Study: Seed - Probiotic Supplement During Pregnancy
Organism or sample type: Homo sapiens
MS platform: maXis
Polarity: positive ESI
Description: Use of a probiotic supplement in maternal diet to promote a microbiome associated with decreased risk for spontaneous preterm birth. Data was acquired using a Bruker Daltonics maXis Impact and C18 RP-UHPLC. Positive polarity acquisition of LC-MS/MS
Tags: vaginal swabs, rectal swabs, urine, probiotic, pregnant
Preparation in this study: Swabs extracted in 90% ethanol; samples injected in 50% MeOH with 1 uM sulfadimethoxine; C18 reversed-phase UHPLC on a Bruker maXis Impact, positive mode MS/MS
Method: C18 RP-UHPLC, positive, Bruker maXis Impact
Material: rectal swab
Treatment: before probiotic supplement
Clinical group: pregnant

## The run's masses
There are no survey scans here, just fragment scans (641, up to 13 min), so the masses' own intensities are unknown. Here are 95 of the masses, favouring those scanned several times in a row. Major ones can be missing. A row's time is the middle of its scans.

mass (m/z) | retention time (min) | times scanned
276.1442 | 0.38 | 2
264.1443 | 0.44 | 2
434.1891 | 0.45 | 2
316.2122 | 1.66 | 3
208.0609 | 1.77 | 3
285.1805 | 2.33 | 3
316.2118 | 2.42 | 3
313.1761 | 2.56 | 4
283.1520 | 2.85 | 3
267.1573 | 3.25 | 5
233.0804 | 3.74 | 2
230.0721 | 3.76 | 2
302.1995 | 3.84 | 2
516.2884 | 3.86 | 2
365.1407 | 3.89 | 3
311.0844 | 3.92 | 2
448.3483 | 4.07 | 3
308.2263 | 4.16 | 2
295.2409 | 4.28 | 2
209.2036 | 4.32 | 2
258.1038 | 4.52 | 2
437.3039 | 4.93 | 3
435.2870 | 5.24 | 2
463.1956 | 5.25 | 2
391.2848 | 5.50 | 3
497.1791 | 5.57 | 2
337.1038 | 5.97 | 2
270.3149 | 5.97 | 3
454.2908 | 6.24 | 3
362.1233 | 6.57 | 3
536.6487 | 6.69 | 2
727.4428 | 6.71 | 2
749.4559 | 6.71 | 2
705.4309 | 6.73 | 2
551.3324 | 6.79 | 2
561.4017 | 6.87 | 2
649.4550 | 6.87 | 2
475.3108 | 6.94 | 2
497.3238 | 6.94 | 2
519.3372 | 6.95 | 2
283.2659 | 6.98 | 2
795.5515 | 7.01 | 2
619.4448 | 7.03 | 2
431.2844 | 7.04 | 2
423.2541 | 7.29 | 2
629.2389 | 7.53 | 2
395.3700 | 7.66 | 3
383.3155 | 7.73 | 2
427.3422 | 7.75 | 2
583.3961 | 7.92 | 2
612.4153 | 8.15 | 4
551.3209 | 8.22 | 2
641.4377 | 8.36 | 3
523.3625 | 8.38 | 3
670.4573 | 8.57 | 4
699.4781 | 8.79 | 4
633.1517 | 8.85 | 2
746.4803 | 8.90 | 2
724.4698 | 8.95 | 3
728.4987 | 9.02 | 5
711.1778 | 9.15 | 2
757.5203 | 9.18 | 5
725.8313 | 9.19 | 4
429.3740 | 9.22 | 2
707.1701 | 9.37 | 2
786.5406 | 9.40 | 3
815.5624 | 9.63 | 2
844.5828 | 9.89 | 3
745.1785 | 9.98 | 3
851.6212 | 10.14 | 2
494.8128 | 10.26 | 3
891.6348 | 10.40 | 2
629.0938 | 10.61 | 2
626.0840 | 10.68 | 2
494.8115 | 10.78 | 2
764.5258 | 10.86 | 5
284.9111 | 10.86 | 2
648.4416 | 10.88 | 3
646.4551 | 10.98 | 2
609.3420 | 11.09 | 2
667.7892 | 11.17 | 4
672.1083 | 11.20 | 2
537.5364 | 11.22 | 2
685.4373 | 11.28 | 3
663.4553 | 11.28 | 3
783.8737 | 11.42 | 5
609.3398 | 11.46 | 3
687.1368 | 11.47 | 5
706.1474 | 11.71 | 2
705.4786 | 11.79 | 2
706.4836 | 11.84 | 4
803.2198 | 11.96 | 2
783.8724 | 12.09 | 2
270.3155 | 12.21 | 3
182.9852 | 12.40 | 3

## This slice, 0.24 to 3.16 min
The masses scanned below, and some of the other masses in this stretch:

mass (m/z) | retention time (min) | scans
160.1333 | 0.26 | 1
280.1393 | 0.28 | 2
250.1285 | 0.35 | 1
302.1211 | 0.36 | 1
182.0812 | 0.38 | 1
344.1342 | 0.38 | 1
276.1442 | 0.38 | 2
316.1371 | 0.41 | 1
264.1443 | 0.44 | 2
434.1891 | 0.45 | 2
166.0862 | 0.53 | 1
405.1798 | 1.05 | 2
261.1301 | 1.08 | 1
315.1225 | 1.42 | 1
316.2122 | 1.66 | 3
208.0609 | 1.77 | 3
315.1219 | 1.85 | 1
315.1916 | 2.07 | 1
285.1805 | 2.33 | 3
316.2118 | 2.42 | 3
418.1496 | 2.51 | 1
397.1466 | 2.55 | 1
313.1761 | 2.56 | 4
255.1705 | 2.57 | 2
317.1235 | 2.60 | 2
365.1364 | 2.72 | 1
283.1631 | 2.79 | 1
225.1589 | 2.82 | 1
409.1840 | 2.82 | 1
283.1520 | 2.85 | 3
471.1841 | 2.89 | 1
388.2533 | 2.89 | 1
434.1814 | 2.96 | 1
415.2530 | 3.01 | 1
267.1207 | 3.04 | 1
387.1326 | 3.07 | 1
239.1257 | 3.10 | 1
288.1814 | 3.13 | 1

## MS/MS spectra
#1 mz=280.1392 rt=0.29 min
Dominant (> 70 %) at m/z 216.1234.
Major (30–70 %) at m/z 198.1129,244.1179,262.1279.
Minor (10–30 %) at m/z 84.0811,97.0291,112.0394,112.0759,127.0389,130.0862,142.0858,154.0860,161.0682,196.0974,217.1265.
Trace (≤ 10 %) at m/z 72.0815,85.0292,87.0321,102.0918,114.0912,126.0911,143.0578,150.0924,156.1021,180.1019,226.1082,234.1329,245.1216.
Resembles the [M+H]+ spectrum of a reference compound (CC(C)CC(NC(C=O)C(O)C(O)C(O)CO)C(=O)O, m/z 294.1547); the precursor differs by -CH2. So [M+H]+ of C11H21NO7. Treat the relationship as a lead only.
Fragment ions: 72.0815 = C4H10N+; 85.0292 = C4H5O2+ (C7H17NO5 lost); 97.0291 = C5H5O2+; 114.0912 = C6H12NO+ (C5H10O6 lost); 126.0911 = C7H12NO+ (C4H10O6 lost); 127.0389 = C6H7O3+; 150.0924 = C9H12NO+; 156.1021 = C8H14NO2+ (C3H8O5 lost); 180.1019 = C10H14NO2+; 196.0974 = C10H14NO3+; 198.1129 = C10H16NO3+; 216.1234 = C10H18NO4+ (CH2O2 + H2O lost); 226.1082 = C11H16NO4+ (3 H2O lost); 234.1329 = C10H20NO5+ (CH2O2 lost); 244.1179 = C11H18NO5+ (2 H2O lost); 262.1279 = C11H20NO6+ (H2O lost)

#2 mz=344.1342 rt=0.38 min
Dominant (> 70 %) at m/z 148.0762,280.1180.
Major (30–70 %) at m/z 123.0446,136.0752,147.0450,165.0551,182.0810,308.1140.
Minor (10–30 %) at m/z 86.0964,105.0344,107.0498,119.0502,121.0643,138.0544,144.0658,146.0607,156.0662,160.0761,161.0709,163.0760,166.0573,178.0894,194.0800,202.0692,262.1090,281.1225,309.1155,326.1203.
Composition C15H22NO8+; not identified further.
Fragment ions: 86.0964 = C5H12N+; 105.0344 = C7H5O+; 107.0498 = C7H7O+; 119.0502 = C8H7O+; 121.0643 = C8H9O+; 123.0446 = C7H7O2+; 136.0752 = C8H10NO+; 138.0544 = C7H8NO2+; 144.0658 = C6H10NO3+; 146.0607 = C9H8NO+ (C6H14O7 lost); 147.0450 = C9H7O2+ (C6H15NO6 lost); 148.0762 = C9H10NO+ (C6H12O7 lost); 156.0662 = C7H10NO3+ (C8H12O5 lost); 160.0761 = C10H10NO+ (C5H12O7 lost); 163.0760 = C10H11O2+ (C5H11NO6 lost); 165.0551 = C9H9O3+ (C6H13NO5 lost); 182.0810 = C9H12NO3+ (C6H10O5 lost); 194.0800 = C10H12NO3+ (C5H10O5 lost); 262.1090 = C14H16NO4+; 280.1180 = C14H18NO5+ (CH2O2 + H2O lost); 308.1140 = C15H18NO6+ (2 H2O lost)

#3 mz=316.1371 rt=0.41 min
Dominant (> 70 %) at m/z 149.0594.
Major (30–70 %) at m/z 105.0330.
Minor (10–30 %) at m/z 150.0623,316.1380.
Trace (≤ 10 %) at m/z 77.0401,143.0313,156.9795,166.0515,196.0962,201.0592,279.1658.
Likely formula C12H23NO7 ([M+Na]+, ion C12H23NNaO7+). Another ion of the same compound would help confirm this.
Fragment ions: 105.0330 = C7H5O+; 143.0313 = C4H8NaO4+ (C8H15NO3 lost); 149.0594 = C9H9O2+; 196.0962 = C10H14NO3+; 316.1380 = C12H23NNaO7+ (precursor)

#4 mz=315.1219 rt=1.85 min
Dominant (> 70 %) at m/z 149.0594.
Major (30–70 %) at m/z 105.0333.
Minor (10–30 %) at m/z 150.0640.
Tentatively Diethylene glycol dibenzoate, O=C(OCCOCCOC(=O)c1ccccc1)c1ccccc1 (C18H18O5, [M+H]+).
Possible structures for C18H18O5 [M+H]+ (probability): Diethylene glycol dibenzoate, O=C(OCCOCCOC(=O)c1ccccc1)c1ccccc1: 0.69; none of these: 0.31
Fragment ions: 105.0333 = C7H5O+; 149.0594 = C9H9O2+ (C9H10O3 lost)

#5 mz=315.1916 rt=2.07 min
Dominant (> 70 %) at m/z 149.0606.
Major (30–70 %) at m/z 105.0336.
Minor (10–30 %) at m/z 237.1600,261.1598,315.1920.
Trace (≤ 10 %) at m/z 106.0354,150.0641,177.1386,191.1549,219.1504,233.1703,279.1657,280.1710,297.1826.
Level 4: C15H26N2O5 | [M+H]+.
Fragment ions: 105.0336 = C7H5O+; 149.0606 = C9H9O2+; 177.1386 = C11H17N2+ (C4H10O5 lost); 191.1549 = C12H19N2+ (C3H8O5 lost); 219.1504 = C13H19N2O+; 237.1600 = C13H21N2O2+ (C2H6O3 lost); 261.1598 = C15H21N2O2+ (3 H2O lost); 297.1826 = C15H25N2O4+ (H2O lost); 315.1920 = C15H27N2O5+ (precursor)

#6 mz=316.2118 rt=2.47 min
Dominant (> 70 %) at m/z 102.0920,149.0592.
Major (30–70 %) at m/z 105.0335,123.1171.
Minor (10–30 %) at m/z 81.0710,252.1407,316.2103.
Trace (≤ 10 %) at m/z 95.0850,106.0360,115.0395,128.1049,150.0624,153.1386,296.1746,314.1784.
Likely formula C16H29NO5 ([M+H]+, ion C16H30NO5+).
Possible structures for C16H29NO5 [M+H]+ (probability): COC(=O)CCC(=O)OCCN1C(C)(C)CC(O)CC1(C)C: 0.21; COC(=O)CCC(=O)OC1CC(C)(C)N(CCO)C(C)(C)C1 (in silico): 0.06; none of these: 0.73
Fragment ions: 81.0710 = C6H9+; 95.0850 = C7H11+; 102.0920 = C5H12NO+; 105.0335 = C7H5O+; 115.0395 = C5H7O3+; 123.1171 = C9H15+ (C7H15NO5 lost); 149.0592 = C9H9O2+; 316.2103 = C16H30NO5+ (precursor)

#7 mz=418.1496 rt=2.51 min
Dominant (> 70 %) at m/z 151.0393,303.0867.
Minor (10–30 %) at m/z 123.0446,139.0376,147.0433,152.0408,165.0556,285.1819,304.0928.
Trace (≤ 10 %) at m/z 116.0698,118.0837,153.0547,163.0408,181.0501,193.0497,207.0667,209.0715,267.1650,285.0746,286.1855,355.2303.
Composition C21H24NO8+; not identified further.
Fragment ions: 116.0698 = C5H10NO2+; 123.0446 = C7H7O2+; 147.0433 = C9H7O2+; 151.0393 = C8H7O3+; 153.0547 = C8H9O3+; 165.0556 = C9H9O3+; 181.0501 = C9H9O4+; 193.0497 = C10H9O4+; 207.0667 = C11H11O4+; 285.0746 = C16H13O5+ (C5H11NO3 lost); 303.0867 = C16H15O6+ (C5H9NO2 lost)

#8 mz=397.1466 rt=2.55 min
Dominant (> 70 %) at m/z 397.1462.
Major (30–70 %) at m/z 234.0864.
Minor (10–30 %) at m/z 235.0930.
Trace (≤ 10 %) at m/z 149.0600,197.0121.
Tentative composition C17H26NaO9+.
Possible structures for C17H26O9 [M+Na]+ (probability): Dihydrosyringin, COc1cc(CCCO)cc(OC)c1OC1OC(CO)C(O)C(O)C1O: 0.33; CCC(O)c1cc(OC)c(OC2OC(CO)C(O)C(O)C2O)c(OC)c1: 0.03; none of these: 0.64
Fragment ions: 149.0600 = C9H9O2+; 234.0864 = C11H15NaO4+•; 235.0930 = C11H16NaO4+ (C6H10O5 lost); 397.1462 = C17H26NaO9+ (precursor)

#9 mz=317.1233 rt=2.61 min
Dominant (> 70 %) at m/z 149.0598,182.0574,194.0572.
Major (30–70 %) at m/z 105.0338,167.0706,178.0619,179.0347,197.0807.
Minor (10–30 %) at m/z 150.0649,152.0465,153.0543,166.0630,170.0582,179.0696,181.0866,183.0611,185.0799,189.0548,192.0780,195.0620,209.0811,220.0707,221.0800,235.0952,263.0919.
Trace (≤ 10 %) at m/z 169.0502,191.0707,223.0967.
Likely formula C14H20O8 ([M+H]+, ion C14H21O8+). A better scan would help confirm this.
Fragment ions: 105.0338 = C7H5O+; 149.0598 = C9H9O2+ (C5H12O6 lost); 152.0465 = C8H8O3+•; 153.0543 = C8H9O3+ (C6H12O5 lost); 166.0630 = C9H10O3+•; 167.0706 = C9H11O3+ (C5H10O5 lost); 169.0502 = C8H9O4+ (C6H12O4 lost); 170.0582 = C8H10O4+•; 178.0619 = C10H10O3+•; 179.0696 = C10H11O3+ (C4H10O5 lost); 181.0866 = C10H13O3+ (C4H8O5 lost); 182.0574 = C9H10O4+•; 185.0799 = C9H13O4+ (C5H8O4 lost); 189.0548 = C11H9O3+; 191.0707 = C11H11O3+; 192.0780 = C11H12O3+•; 194.0572 = C10H10O4+•; 197.0807 = C10H13O4+ (C4H8O4 lost); 209.0811 = C11H13O4+ (C3H8O4 lost); 221.0800 = C12H13O4+; 223.0967 = C12H15O4+ (C2H6O4 lost); 235.0952 = C13H15O4+; 263.0919 = C14H15O5+ (3 H2O lost)

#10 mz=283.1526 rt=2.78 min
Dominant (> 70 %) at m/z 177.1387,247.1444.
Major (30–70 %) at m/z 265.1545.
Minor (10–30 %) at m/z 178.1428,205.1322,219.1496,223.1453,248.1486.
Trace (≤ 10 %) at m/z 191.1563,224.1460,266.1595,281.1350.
Tentative composition C13H24NaO5+. A better scan would help confirm this. Some main peaks are unassigned, so the spectrum may be mixed.

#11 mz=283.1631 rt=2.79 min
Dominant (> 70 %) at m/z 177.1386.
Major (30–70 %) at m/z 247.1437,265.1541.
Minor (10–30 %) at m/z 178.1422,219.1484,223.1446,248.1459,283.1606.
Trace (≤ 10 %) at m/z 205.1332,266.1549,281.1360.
Ranked ion formulas (unconfirmed): C12H24N2NaO4+ 0.18.

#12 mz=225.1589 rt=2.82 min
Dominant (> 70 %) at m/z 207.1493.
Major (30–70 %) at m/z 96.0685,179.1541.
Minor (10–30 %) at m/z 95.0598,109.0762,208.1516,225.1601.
Tentatively 8-(1-methylimidazol-2-yl)octanoic acid, Cn1ccnc1CCCCCCCC(=O)O (C12H20N2O2, [M+H]+).
Possible structures for C12H20N2O2 [M+H]+ (probability): 8-(1-methylimidazol-2-yl)octanoic acid, Cn1ccnc1CCCCCCCC(=O)O: 0.50; none of these: 0.50
Fragment ions: 95.0598 = C5H7N2+ (C7H14O2 lost); 109.0762 = C6H9N2+ (C6H12O2 lost); 179.1541 = C11H19N2+ (CH2O2 lost); 207.1493 = C12H19N2O+ (H2O lost); 225.1601 = C12H21N2O2+ (precursor)

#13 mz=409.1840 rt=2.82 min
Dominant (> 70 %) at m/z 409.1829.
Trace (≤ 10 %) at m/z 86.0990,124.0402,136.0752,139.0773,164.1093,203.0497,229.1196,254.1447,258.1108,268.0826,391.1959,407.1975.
Composition C19H30NaO8+; not identified further. A better scan would help confirm this.

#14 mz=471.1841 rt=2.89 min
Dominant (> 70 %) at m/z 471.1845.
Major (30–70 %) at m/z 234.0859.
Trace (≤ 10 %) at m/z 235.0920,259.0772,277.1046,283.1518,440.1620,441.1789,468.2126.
Likely formula C20H32O11 ([M+Na]+, ion C20H32NaO11+). A better scan would help confirm this.
Possible structures for C20H32O11 [M+Na]+ (probability): COc1cc(OC(CO)COC2OC(CO)C(O)C(O)C2O)c(OC)cc1CCCO: 0.21; COc1cc(CCCO)cc(OC)c1OC(CO)COC1OC(CO)C(O)C(O)C1O (in silico): 0.14; none of these: 0.65
Fragment ions: 234.0859 = C11H15NaO4+•; 277.1046 = C13H18NaO5+ (C7H14O6 lost); 283.1518 = C13H24NaO5+ (C7H8O6 lost); 471.1845 = C20H32NaO11+ (precursor)

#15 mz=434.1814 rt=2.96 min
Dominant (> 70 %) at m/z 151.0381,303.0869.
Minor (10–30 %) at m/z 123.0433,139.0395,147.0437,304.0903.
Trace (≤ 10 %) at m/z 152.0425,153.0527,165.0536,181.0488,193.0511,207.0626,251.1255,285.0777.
Tentative composition C22H28NO8+.
Fragment ions: 123.0433 = C7H7O2+; 139.0395 = C7H7O3+; 147.0437 = C9H7O2+; 151.0381 = C8H7O3+; 165.0536 = C9H9O3+; 181.0488 = C9H9O4+; 193.0511 = C10H9O4+; 285.0777 = C16H13O5+ (C6H15NO3 lost); 303.0869 = C16H15O6+ (C6H13NO2 lost)

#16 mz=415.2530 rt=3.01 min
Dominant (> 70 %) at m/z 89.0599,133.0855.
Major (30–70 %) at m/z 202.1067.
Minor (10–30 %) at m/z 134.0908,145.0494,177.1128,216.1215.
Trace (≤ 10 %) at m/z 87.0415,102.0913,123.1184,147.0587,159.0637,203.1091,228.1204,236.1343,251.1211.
Likely Nonaethylene glycol, OCCOCCOCCOCCOCCOCCOCCOCCOCCO (C18H38O10, [M+H]+).
Possible structures for C18H38O10 [M+H]+ (probability): Nonaethylene glycol, OCCOCCOCCOCCOCCOCCOCCOCCOCCO: 0.83; none of these: 0.17
Fragment ions: 89.0599 = C4H9O2+; 133.0855 = C6H13O3+; 145.0494 = C6H9O4+; 177.1128 = C8H17O4+

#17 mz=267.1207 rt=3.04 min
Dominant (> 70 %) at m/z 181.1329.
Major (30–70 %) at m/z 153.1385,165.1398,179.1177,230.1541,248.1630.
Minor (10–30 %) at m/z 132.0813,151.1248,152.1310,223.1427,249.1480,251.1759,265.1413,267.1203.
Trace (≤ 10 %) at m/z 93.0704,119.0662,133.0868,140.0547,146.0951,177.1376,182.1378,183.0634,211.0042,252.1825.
Low-mass fragments fit 132.0813 C9H10N+, 93.0704 C7H9+.

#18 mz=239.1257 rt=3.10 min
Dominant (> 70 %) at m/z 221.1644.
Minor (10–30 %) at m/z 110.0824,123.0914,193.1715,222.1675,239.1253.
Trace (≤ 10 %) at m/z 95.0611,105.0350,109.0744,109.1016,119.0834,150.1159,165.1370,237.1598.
Losses from the precursor: C5H7NO3 to 110.0824. Low-mass fragments fit 123.0914 C7H11N2+, 95.0611 C5H7N2+.

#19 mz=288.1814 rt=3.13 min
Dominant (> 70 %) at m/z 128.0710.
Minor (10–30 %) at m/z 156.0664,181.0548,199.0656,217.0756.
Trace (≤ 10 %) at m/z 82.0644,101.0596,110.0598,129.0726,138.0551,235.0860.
Likely formula C14H25NO5 ([M+H]+, ion C14H26NO5+).
Possible structures for C14H25NO5 [M+H]+ (probability): CC(C)(C)OC(=O)N1CCCC(C(=O)OCCCO)C1 (in silico): 0.09; COCCOC(=O)C1CCCN(C(=O)OC(C)(C)C)C1 (in silico): 0.05; none of these: 0.86
Fragment ions: 82.0644 = C5H8N+; 101.0596 = C5H9O2+ (C9H17NO3 lost); 110.0598 = C6H8NO+ (C8H18O4 lost); 128.0710 = C6H10NO2+ (C8H16O3 lost); 138.0551 = C7H8NO2+; 156.0664 = C7H10NO3+ (C7H16O2 lost)

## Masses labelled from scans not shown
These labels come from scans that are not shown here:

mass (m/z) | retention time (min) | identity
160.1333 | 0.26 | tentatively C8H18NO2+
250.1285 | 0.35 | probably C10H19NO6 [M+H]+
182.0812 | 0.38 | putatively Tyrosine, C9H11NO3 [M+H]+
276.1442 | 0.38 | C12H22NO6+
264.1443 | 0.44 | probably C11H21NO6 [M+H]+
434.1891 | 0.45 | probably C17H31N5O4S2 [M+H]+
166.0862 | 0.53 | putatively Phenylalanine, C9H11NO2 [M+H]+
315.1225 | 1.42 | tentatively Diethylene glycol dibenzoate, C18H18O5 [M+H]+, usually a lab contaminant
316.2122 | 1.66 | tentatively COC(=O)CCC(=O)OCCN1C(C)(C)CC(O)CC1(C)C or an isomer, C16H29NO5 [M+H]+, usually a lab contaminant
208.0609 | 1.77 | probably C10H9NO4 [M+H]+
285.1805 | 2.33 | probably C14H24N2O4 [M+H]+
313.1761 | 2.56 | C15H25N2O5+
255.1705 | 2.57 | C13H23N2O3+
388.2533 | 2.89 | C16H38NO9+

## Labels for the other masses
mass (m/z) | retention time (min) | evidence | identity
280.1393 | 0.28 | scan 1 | probably C11H21NO7 [M+H]+
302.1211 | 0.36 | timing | probably [M+Na]+ of the molecule that gives 280.1393 (C11H21NO7)
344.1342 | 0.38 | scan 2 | C15H22NO8+
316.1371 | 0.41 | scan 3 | probably C12H23NO7 [M+Na]+
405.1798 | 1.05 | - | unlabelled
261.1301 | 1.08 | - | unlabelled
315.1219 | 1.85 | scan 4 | tentatively Diethylene glycol dibenzoate, C18H18O5 [M+H]+, usually a lab contaminant
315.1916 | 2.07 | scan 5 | probably C15H26N2O5 [M+H]+
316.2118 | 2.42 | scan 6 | probably C16H29NO5 [M+H]+
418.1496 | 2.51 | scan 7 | C21H24NO8+
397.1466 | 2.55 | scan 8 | tentatively C17H26NaO9+
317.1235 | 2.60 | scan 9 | probably C14H20O8 [M+H]+
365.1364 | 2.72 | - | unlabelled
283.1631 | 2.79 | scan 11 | unlabelled
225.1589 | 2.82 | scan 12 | tentatively 8-(1-methylimidazol-2-yl)octanoic acid, C12H20N2O2 [M+H]+
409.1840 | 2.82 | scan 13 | probably C19H30NaO8+
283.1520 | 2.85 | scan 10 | tentatively C13H24NaO5+ (the spectrum may be mixed)
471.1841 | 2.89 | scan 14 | probably C20H32O11 [M+Na]+
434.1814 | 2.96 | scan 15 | tentatively C22H28NO8+
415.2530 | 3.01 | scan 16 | likely Nonaethylene glycol, C18H38O10 [M+H]+, usually a lab contaminant
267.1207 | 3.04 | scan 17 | unlabelled
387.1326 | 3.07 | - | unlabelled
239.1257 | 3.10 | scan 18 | unlabelled
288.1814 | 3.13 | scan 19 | probably C14H25NO5 [M+H]+

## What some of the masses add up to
- At 0.28 min, 2 masses probably come from one molecule, C11H21NO7: 280.1393 [M+H]+ and 302.1211 [M+Na]+.